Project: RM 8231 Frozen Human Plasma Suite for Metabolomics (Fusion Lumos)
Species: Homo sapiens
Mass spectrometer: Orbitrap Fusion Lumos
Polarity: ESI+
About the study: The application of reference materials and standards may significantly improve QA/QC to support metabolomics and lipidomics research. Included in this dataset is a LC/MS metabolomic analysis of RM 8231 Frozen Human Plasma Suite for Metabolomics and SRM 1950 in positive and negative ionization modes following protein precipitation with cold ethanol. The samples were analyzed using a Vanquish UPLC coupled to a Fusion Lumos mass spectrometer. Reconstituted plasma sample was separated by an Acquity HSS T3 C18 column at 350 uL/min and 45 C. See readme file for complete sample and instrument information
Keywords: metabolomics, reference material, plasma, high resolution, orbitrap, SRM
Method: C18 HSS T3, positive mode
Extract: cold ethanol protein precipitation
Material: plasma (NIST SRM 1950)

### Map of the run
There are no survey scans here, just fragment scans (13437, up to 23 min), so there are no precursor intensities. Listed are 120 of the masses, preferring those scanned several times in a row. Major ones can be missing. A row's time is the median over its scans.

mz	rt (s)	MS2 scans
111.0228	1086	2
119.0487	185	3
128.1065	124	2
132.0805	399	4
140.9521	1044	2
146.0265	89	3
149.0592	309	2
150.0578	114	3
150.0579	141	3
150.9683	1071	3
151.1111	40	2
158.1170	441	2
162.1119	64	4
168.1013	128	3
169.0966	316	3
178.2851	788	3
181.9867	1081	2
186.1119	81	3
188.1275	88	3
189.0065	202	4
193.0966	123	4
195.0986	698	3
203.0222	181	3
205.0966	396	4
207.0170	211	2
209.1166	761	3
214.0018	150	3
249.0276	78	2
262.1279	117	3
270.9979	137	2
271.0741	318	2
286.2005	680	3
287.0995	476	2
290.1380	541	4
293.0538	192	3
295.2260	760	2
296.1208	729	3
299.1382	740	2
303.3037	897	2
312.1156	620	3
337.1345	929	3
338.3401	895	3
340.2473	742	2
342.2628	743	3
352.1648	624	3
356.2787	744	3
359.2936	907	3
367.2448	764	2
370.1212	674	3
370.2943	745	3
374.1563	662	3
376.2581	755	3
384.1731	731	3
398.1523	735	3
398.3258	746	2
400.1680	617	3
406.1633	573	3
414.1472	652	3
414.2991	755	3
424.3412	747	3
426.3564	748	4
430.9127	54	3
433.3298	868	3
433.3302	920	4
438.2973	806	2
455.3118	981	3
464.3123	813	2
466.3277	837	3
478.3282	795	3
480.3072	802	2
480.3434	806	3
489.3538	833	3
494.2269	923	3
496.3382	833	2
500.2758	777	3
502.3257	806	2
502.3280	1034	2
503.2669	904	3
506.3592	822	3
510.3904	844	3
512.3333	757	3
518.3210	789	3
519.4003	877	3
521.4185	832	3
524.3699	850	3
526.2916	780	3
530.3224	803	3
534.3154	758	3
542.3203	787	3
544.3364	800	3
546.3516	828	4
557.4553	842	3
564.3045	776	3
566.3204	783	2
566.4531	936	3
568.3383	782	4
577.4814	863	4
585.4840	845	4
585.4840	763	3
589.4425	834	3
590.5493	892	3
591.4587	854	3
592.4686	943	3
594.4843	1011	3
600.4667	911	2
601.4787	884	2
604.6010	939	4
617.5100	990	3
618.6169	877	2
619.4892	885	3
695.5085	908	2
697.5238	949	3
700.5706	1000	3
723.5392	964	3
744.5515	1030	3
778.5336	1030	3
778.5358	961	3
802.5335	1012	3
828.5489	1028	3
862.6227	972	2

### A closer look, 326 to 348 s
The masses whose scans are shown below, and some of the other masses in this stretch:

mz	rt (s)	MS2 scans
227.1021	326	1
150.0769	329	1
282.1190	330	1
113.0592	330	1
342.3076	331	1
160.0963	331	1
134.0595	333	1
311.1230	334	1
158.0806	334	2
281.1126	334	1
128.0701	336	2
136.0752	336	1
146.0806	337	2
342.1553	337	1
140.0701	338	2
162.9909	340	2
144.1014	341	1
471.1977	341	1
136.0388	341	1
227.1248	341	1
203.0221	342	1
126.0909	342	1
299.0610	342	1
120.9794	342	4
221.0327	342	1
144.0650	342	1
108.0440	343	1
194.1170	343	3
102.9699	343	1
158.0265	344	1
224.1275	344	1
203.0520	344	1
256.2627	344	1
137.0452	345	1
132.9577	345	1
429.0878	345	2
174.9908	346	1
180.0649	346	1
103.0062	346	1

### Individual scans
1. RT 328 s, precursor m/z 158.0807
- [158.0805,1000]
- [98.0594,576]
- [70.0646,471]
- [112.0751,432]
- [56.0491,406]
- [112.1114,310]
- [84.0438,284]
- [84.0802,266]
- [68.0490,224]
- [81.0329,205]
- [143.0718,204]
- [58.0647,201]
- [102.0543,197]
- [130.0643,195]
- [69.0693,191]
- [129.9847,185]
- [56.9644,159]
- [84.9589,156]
C7H12NO3+; most likely C7H11NO3 as [M+H]+. No structure assigned. (p = 0.74).
Peaks:
158.0805 = C7H12NO3+ precursor
112.0751 = C6H10NO+ (CH2O2 lost)
102.0543 = C4H8NO2+ (C3H4O lost)
98.0594 = C5H8NO+ (C2H4O2 lost)
84.0802 = C5H10N+ (C2H2O3 lost)
84.0438 = C4H6NO+ (C3H6O2 lost)
81.0329 = C5H5O+ (C2H7NO2 lost)
70.0646 = C4H8N+ (C3H4O3 lost)
69.0693 = C5H9+ (C2H3NO3 lost)
68.0490 = C4H6N+ (C3H6O3 lost)
58.0647 = C3H8N+ (C4H4O3 lost)
56.0491 = C3H6N+ (C4H6O3 lost)

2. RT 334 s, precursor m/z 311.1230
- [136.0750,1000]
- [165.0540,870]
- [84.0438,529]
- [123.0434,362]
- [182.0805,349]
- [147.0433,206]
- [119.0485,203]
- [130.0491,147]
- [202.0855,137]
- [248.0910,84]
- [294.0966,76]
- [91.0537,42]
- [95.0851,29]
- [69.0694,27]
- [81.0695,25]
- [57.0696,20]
Putatively Glutamyltyrosine (C14H18N2O6, [M+H]+): NC(CCC(=O)NC(Cc1ccc(O)cc1)C(=O)O)C(=O)O.
Peaks:
248.0910 = C13H14NO4+ (CH5NO2 lost)
202.0855 = C12H12NO2+ (C2H7NO4 lost)
182.0805 = C9H12NO3+ (piece *NC(Cc1ccc(O)cc1)C(=O)O)
165.0540 = C9H9O3+ (piece *C(Cc1ccc(O)cc1)C(=O)O)
147.0433 = C9H7O2+ (C5H12N2O4 lost)
136.0750 = C8H10NO+ tyrosine immonium
130.0491 = C5H8NO3+ (piece *C(=O)CCC(N)C(=O)O)
123.0434 = C7H7O2+ (C7H12N2O4 lost)
119.0485 = C8H7O+ (C6H12N2O5 lost)
91.0537 = C7H7+ benzyl/tropylium
84.0438 = C4H6NO+

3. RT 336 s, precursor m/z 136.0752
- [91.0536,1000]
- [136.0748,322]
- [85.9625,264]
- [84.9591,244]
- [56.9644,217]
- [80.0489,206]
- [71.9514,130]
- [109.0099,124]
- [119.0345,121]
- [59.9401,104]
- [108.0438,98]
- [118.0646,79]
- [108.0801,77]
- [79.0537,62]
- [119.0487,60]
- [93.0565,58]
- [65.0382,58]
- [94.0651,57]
Ion formula C8H10NO+; adduct and structure open. (p = 0.98).
Peaks:
136.0748 = C8H10NO+ precursor
119.0487 = C8H7O+ (NH3 lost)
118.0646 = C8H8N+ (H2O lost)
108.0801 = C7H10N+ (CO lost)
108.0438 = C6H6NO+ (C2H4 lost)
94.0651 = C6H8N+ (C2H2O lost)
91.0536 = C7H7+ (CH3NO lost)
80.0489 = C5H6N+ (C3H4O lost)
79.0537 = C6H7+ (C2H3NO lost)
65.0382 = C5H5+ (C3H5NO lost)

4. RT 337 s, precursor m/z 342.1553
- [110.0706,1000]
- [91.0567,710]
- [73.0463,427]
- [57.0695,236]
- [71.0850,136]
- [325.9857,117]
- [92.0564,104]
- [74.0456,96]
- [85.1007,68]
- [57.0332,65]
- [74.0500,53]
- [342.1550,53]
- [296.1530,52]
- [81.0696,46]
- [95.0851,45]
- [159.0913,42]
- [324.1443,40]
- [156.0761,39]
Ion formula C17H20N5O3+; adduct and structure open. (p = 1.00).
Peaks:
342.1550 = C17H20N5O3+ precursor
159.0913 = C10H11N2+ (C7H9N3O3 lost)
110.0706 = C5H8N3+
95.0851 = C7H11+
85.1007 = C6H13+
81.0696 = C6H9+
71.0850 = C5H11+
57.0695 = C4H9+
57.0332 = C3H5O+

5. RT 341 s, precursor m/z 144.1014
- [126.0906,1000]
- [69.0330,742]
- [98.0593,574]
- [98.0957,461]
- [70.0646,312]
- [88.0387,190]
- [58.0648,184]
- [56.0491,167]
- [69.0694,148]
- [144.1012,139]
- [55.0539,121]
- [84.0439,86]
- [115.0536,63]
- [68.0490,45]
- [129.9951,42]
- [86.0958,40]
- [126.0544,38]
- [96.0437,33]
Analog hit: 1-(2-Hydroxyethyl)pyrrolidin-2-one | O=C1CCCN1CCO | [M+H]+ | delta +14.0157 | +CH2. 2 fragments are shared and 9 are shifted. That gives C7H13NO2 ([M+H]+). The scaffold is a hypothesis.
Peaks:
144.1012 = C7H14NO2+ precursor
126.0906 = C7H12NO+ (H2O lost)
98.0957 = C6H12N+ (CH2O2 lost)
70.0646 = C4H8N+ (C3H6O2 lost)
69.0694 = C5H9+ (C2H5NO2 lost)
69.0330 = C4H5O+ (C3H9NO lost)
58.0648 = C3H8N+ (C4H6O2 lost)
56.0491 = C3H6N+ (C4H8O2 lost)
55.0539 = C4H7+ (C3H7NO2 lost)

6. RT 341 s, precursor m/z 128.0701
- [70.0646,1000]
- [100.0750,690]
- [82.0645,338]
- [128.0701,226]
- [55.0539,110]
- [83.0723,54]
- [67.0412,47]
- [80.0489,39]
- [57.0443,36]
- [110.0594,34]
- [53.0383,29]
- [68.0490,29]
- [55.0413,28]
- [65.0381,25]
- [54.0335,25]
Ion formula C6H10NO2+; adduct and structure open. (p = 0.99).
Peaks:
128.0701 = C6H10NO2+ precursor
100.0750 = C5H10NO+ (CO lost)
82.0645 = C5H8N+ (CH2O2 lost)
70.0646 = C4H8N+ (C2H2O2 lost)
55.0539 = C4H7+ (C2H3NO2 lost)

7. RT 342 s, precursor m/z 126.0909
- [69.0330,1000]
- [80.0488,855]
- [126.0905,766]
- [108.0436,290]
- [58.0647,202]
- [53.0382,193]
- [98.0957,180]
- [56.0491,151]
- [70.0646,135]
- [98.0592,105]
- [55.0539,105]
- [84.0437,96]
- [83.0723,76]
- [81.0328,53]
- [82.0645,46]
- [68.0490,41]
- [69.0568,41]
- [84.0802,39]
Ion formula C7H12NO+; adduct and structure open. (p = 0.99).
Peaks:
126.0905 = C7H12NO+ precursor
98.0957 = C6H12N+ (CO lost)
98.0592 = C5H8NO+ (C2H4 lost)
84.0437 = C4H6NO+ (C3H6 lost)
82.0645 = C5H8N+ (C2H4O lost)
81.0328 = C5H5O+ (C2H7N lost)
80.0488 = C5H6N+ (C2H6O lost)
70.0646 = C4H8N+ (C3H4O lost)
69.0330 = C4H5O+ (C3H7N lost)
68.0490 = C4H6N+ (C3H6O lost)
58.0647 = C3H8N+ (C4H4O lost)
56.0491 = C3H6N+ (C4H6O lost)
55.0539 = C4H7+ (C3H5NO lost)
53.0382 = C4H5+ (C3H7NO lost)

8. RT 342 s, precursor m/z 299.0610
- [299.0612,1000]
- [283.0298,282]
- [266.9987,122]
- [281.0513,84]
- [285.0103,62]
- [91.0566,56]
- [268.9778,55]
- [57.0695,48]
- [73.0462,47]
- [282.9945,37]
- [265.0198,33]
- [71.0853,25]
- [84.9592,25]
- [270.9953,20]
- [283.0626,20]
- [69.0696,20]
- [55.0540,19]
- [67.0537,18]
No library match. Formula: undetermined. Fragments with one fitting formula: 71.0853 C5H11+, 69.0696 C5H9+, 67.0537 C5H7+, 57.0695 C4H9+, 55.0540 C4H7+.

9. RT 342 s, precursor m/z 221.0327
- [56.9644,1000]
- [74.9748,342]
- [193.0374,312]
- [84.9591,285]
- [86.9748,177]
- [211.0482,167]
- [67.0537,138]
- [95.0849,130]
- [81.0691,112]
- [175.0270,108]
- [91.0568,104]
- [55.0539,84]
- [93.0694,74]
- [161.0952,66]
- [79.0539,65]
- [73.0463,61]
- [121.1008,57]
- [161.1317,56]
Reads as calcium adduct ion (CaC6H13O6+). (p = 0.69)

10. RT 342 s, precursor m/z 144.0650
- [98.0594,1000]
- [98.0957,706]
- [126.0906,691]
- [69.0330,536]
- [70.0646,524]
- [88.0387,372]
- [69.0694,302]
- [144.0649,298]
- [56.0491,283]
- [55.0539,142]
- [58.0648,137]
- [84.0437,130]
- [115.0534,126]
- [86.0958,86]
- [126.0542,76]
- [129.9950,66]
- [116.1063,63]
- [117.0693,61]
Ion formula C6H10NO3+; adduct and structure open. (p = 0.96).
Peaks:
144.0649 = C6H10NO3+ precursor
126.0542 = C6H8NO2+ (H2O lost)
98.0594 = C5H8NO+ (CH2O2 lost)
88.0387 = C3H6NO2+ (C3H4O lost)
84.0437 = C4H6NO+ (C2H4O2 lost)
70.0646 = C4H8N+ (C2H2O3 lost)
69.0694 = C5H9+ (CHNO3 lost)
69.0330 = C4H5O+ (C2H5NO2 lost)
58.0648 = C3H8N+ (C3H2O3 lost)
56.0491 = C3H6N+ (C3H4O3 lost)
55.0539 = C4H7+ (C2H3NO3 lost)

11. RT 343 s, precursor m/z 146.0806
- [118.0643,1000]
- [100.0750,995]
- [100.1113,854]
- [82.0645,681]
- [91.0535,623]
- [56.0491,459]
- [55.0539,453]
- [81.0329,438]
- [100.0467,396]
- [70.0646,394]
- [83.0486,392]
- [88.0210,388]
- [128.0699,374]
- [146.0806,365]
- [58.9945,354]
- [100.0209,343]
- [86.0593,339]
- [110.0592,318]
Ion formula C6H12NO3+; adduct and structure open. A better scan would help confirm this. (p = 0.94).
Peaks:
146.0806 = C6H12NO3+ precursor
128.0699 = C6H10NO2+ (H2O lost)
110.0592 = C6H8NO+ (2 H2O lost)
100.0750 = C5H10NO+ (CH2O2 lost)
86.0593 = C4H8NO+ (C2H4O2 lost)
83.0486 = C5H7O+ (CH5NO2 lost)
82.0645 = C5H8N+ (CH2O2 + H2O lost)
81.0329 = C5H5O+
70.0646 = C4H8N+ (C2H4O3 lost)
56.0491 = C3H6N+ (C3H6O3 lost)
55.0539 = C4H7+ (C2H5NO3 lost)

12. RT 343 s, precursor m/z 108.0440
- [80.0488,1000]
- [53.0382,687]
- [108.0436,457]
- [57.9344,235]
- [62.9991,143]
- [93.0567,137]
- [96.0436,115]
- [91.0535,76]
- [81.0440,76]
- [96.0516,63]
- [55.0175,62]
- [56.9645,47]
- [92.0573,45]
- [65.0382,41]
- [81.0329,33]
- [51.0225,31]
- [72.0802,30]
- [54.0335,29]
Ion formula C6H6NO+; adduct and structure open. May be an in-source fragment. (p = 0.99).
Peaks:
108.0436 = C6H6NO+ precursor
80.0488 = C5H6N+ (CO lost)
65.0382 = C5H5+ (HNCO lost)
55.0175 = C3H3O+ (C3H3N lost)
53.0382 = C4H5+ (C2HNO lost)

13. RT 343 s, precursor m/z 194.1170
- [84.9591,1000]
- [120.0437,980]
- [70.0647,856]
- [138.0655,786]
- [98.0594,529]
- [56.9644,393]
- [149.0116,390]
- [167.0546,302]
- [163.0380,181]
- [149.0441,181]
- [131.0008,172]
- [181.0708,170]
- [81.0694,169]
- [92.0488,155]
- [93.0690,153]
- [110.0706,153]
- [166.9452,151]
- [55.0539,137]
C11H16NO2+; most likely C11H15NO2 as [M+H]+. No structure assigned. Much of the strong signal is not assigned to this ion.

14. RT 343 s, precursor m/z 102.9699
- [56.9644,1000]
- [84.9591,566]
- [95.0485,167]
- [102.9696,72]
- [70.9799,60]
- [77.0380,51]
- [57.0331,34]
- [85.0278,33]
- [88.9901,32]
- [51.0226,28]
Reads as calcium adduct ion (CaCH3O3+). (p = 0.91)

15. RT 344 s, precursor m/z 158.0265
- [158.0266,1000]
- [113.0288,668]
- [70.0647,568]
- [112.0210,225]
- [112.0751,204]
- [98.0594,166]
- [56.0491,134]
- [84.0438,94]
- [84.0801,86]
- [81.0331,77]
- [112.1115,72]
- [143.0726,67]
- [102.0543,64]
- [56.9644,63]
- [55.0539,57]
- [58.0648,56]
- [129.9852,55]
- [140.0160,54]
C6H8NO2S+; most likely C6H7NO2S as [M+H]+. No structure assigned. (p = 0.98).
Chance of each structure for C6H7NO2S [M+H]+:
Cc1ncsc1CC(=O)O (41%)
other (59%)
Peaks:
158.0266 = C6H8NO2S+ precursor
140.0160 = C6H6NOS+ (H2O lost)
112.0210 = C5H6NS+ (CH2O2 lost)
98.0594 = C5H8NO+ (COS lost)
84.0438 = C4H6NO+ (C2H2OS lost)
81.0331 = C5H5O+ (CH3NOS lost)
70.0647 = C4H8N+ (C2O2S lost)
58.0648 = C3H8N+ (C3O2S lost)
56.0491 = C3H6N+ (C3H2O2S lost)
55.0539 = C4H7+ (C2HNO2S lost)

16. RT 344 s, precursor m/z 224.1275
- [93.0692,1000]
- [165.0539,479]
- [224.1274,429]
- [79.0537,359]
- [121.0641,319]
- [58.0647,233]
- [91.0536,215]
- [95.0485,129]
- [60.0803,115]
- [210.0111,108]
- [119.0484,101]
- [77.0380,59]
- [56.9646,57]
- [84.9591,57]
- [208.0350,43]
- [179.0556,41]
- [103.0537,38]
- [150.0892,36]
Ion formula C12H18NO3+; adduct and structure open. (p = 1.00).
Chance of each structure for C12H18NO3 [M]+:
tyrosine betaine, C[N+](C)(C)C(Cc1ccc(O)cc1)C(=O)O (10%)
C[N+](C)(C)CC(OC(=O)O)c1ccccc1 (in silico) (5%)
other (85%)
Peaks:
224.1274 = C12H18NO3+ precursor
165.0539 = C9H9O3+ (C3H9N lost)
121.0641 = C8H9O+ (C4H9NO2 lost)
119.0484 = C8H7O+ (C4H11NO2 lost)
95.0485 = C6H7O+ (C6H11NO2 lost)
93.0692 = C7H9+ (C5H9NO3 lost)
91.0536 = C7H7+ (C5H11NO3 lost)
79.0537 = C6H7+ (C6H11NO3 lost)
77.0380 = C6H5+ (C6H13NO3 lost)
60.0803 = C3H10N+ (C9H8O3 lost)
58.0647 = C3H8N+ (C9H10O3 lost)

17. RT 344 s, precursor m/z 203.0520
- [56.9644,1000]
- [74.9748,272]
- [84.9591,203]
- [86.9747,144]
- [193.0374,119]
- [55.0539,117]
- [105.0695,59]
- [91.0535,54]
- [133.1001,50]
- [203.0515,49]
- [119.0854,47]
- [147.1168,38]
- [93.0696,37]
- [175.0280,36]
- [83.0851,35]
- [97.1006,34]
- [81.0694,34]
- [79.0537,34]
Reads as calcium adduct ion (CaC6H15N2OS+). (p = 0.58)

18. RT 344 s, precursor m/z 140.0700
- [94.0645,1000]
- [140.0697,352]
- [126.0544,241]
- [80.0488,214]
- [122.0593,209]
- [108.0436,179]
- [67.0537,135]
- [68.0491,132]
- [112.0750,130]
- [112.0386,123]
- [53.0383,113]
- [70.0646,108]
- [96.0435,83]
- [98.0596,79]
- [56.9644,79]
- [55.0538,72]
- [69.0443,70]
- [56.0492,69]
Ion formula C7H10NO2+; adduct and structure open. (p = 1.00).
Chance of each structure:
deferiprone, Cc1c(O)c(=O)ccn1C as [M+H]+ (7%)
5-(hydroxymethyl)-1-methylpyrrole-2-carbaldehyde, Cn1c(C=O)ccc1CO as [M+H]+ (6%)
1,4-dimethylpyridin-1-ium-2,3-diol, Cc1cc[n+](C)c(O)c1O as [M+H]+ (3%)
other (84%)
Peaks:
140.0697 = C7H10NO2+ precursor
126.0544 = C6H8NO2+ (CH2 lost)
122.0593 = C7H8NO+ (H2O lost)
112.0750 = C6H10NO+ (CO lost)
112.0386 = C5H6NO2+ (C2H4 lost)
108.0436 = C6H6NO+ (CH4O lost)
98.0596 = C5H8NO+ (C2H2O lost)
96.0435 = C5H6NO+ (C2H4O lost)
94.0645 = C6H8N+ (CH2O2 lost)
80.0488 = C5H6N+ (C2H4O2 lost)
70.0646 = C4H8N+ (C3H2O2 lost)
68.0491 = C4H6N+ (C3H4O2 lost)
67.0537 = C5H7+ (C2H3NO2 lost)
56.0492 = C3H6N+ (C4H4O2 lost)
55.0538 = C4H7+ (C3H3NO2 lost)
53.0383 = C4H5+ (C3H5NO2 lost)

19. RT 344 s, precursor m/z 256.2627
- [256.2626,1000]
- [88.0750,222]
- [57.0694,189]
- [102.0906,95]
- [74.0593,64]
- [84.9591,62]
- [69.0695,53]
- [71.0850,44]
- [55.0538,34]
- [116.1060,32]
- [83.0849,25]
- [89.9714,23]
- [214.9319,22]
C16H33NO, seen as [M+H]+. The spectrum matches Palmitamide, CCCCCCCCCCCCCCCC(N)=O (MSI level 2). In shorthand, FA 16:0 amide. Chain isomers are possible.
Peaks:
256.2626 = C16H34NO+ precursor
116.1060 = C6H14NO+ (C10H20 lost)
102.0906 = C5H12NO+ (C11H22 lost)
88.0750 = C4H10NO+ (C12H24 lost)
83.0849 = C6H11+ (C10H23NO lost)
74.0593 = C3H8NO+ (C13H26 lost)
71.0850 = C5H11+ (C11H23NO lost)
69.0695 = C5H9+ (C11H25NO lost)
57.0694 = C4H9+ (C12H25NO lost)
55.0538 = C4H7+

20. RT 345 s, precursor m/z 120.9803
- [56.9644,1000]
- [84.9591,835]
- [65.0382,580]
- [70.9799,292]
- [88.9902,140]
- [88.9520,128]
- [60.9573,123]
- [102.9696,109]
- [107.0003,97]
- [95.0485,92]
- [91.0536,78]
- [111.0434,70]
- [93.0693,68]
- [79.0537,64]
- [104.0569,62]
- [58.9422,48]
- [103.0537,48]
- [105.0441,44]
Reads as calcium adduct ion (CaCH5O4+). (p = 0.56)

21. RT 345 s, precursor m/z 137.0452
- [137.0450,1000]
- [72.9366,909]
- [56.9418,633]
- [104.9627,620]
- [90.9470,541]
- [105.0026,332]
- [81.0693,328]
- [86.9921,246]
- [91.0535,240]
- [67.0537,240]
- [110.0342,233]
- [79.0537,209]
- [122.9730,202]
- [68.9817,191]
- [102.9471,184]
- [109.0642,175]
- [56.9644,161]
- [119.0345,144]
Ion formula C5H5N4O+; adduct and structure open. Much of the strong signal is not assigned to this ion.

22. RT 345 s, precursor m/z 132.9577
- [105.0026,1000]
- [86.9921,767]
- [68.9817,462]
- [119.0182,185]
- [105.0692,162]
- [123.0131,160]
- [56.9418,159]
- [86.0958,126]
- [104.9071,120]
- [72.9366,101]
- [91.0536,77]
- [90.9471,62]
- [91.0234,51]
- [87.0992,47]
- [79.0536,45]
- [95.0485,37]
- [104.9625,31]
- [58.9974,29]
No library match. Formula: undetermined. Precursor loses C2H4O2 to 72.9366.

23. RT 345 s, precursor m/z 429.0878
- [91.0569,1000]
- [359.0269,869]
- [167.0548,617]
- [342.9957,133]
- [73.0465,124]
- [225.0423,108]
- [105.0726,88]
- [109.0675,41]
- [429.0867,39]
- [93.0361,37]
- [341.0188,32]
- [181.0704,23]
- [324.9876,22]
Reads as siloxane background ion. (p = 0.95)

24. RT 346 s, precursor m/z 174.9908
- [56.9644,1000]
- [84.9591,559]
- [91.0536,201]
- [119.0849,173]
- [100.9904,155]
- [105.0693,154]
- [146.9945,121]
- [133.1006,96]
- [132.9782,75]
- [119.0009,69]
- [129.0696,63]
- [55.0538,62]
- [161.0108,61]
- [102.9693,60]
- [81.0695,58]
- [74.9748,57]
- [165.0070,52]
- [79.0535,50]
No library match. Formula: undetermined. Precursor loses CO to 146.9945, C2H2O3 to 100.9904.

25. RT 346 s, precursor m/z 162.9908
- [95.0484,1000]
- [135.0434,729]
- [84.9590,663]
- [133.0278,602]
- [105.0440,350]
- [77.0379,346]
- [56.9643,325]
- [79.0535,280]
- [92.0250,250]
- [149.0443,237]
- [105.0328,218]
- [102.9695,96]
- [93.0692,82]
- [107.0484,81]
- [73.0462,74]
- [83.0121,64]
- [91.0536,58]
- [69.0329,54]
Reads as calcium adduct ion (CaC3H7O5+). (p = 0.51)

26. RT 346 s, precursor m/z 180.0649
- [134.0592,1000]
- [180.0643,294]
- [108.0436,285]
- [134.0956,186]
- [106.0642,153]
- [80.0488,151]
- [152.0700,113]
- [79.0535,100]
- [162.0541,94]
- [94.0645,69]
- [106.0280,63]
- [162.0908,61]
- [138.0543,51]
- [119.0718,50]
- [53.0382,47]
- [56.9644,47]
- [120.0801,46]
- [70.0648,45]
Ion formula C9H10NO3+; adduct and structure open. (p = 0.99).
Chance of each structure for C9H9NO3 [M+H]+:
CC1C(=O)OCc2ccc(C=O)n21 (26%)
other (74%)
Peaks:
180.0643 = C9H10NO3+ precursor
162.0541 = C9H8NO2+ (H2O lost)
152.0700 = C8H10NO2+ (CO lost)
138.0543 = C7H8NO2+ (C2H2O lost)
134.0592 = C8H8NO+ (CH2O2 lost)
108.0436 = C6H6NO+ (C3H4O2 lost)
106.0642 = C7H8N+ (C2H2O3 lost)
106.0280 = C6H4NO+ (C3H6O2 lost)
94.0645 = C6H8N+ (C3H2O3 lost)
80.0488 = C5H6N+ (C4H4O3 lost)
79.0535 = C6H7+ (C3H3NO3 lost)
53.0382 = C4H5+ (C5H5NO3 lost)

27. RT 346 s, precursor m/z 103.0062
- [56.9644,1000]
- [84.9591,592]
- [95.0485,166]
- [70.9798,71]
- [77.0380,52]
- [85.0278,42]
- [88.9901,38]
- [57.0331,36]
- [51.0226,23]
Reads as inorganic or metal-containing ion. (p = 0.80)

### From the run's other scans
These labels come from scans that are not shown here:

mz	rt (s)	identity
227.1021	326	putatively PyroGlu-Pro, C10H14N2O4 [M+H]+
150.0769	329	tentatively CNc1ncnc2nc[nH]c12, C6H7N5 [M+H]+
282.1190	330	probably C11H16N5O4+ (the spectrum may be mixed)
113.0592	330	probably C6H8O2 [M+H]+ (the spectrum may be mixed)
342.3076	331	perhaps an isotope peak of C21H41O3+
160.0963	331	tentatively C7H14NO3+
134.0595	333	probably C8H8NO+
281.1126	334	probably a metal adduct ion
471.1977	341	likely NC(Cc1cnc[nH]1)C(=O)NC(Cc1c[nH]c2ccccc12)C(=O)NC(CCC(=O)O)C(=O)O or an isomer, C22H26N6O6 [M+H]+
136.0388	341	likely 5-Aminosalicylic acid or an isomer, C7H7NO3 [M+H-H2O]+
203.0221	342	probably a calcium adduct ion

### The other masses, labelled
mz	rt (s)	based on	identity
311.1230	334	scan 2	putatively Glutamyltyrosine, C14H18N2O6 [M+H]+
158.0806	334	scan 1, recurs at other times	probably C7H11NO3 [M+H]+ (perhaps background, or a peak's tail)
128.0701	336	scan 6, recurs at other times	C6H10NO2+ (perhaps background, or a peak's tail)
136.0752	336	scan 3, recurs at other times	C8H10NO+ (perhaps background, or a peak's tail)
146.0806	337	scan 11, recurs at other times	probably C6H12NO3+ (perhaps background, or a peak's tail)
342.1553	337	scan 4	C17H20N5O3+
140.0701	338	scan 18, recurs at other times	C7H10NO2+ (perhaps background, or a peak's tail)
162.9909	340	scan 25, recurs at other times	probably a calcium adduct ion (perhaps background, or a peak's tail)
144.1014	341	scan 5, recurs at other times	probably C7H13NO2 [M+H]+ (perhaps background, or a peak's tail)
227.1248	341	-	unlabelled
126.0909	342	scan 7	C7H12NO+
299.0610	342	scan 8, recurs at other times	unlabelled (perhaps background, or a peak's tail)
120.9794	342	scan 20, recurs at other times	probably a calcium adduct ion (perhaps background, or a peak's tail)
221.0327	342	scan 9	probably a calcium adduct ion
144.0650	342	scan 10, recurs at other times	C6H10NO3+ (perhaps background, or a peak's tail)
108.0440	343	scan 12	C6H6NO+
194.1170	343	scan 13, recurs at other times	probably C11H15NO2 [M+H]+ (the spectrum may be mixed) (perhaps background, or a peak's tail)
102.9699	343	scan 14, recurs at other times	probably a calcium adduct ion (perhaps background, or a peak's tail)
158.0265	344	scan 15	probably C6H7NO2S [M+H]+
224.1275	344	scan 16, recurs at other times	C12H18NO3+ (perhaps background, or a peak's tail)
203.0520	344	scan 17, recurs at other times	probably a calcium adduct ion (perhaps background, or a peak's tail)
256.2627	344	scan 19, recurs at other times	putatively Palmitamide or an isomer, C16H33NO [M+H]+, usually a lab contaminant (perhaps background, or a peak's tail)
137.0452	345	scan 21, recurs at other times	probably C5H5N4O+ (the spectrum may be mixed) (perhaps background, or a peak's tail)
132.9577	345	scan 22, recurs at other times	unlabelled (perhaps background, or a peak's tail)
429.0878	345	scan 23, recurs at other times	probably a siloxane background ion (perhaps background, or a peak's tail)
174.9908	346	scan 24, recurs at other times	unlabelled (perhaps background, or a peak's tail)
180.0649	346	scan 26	C9H10NO3+
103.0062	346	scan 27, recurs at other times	probably an inorganic or metal-containing ion (perhaps background, or a peak's tail)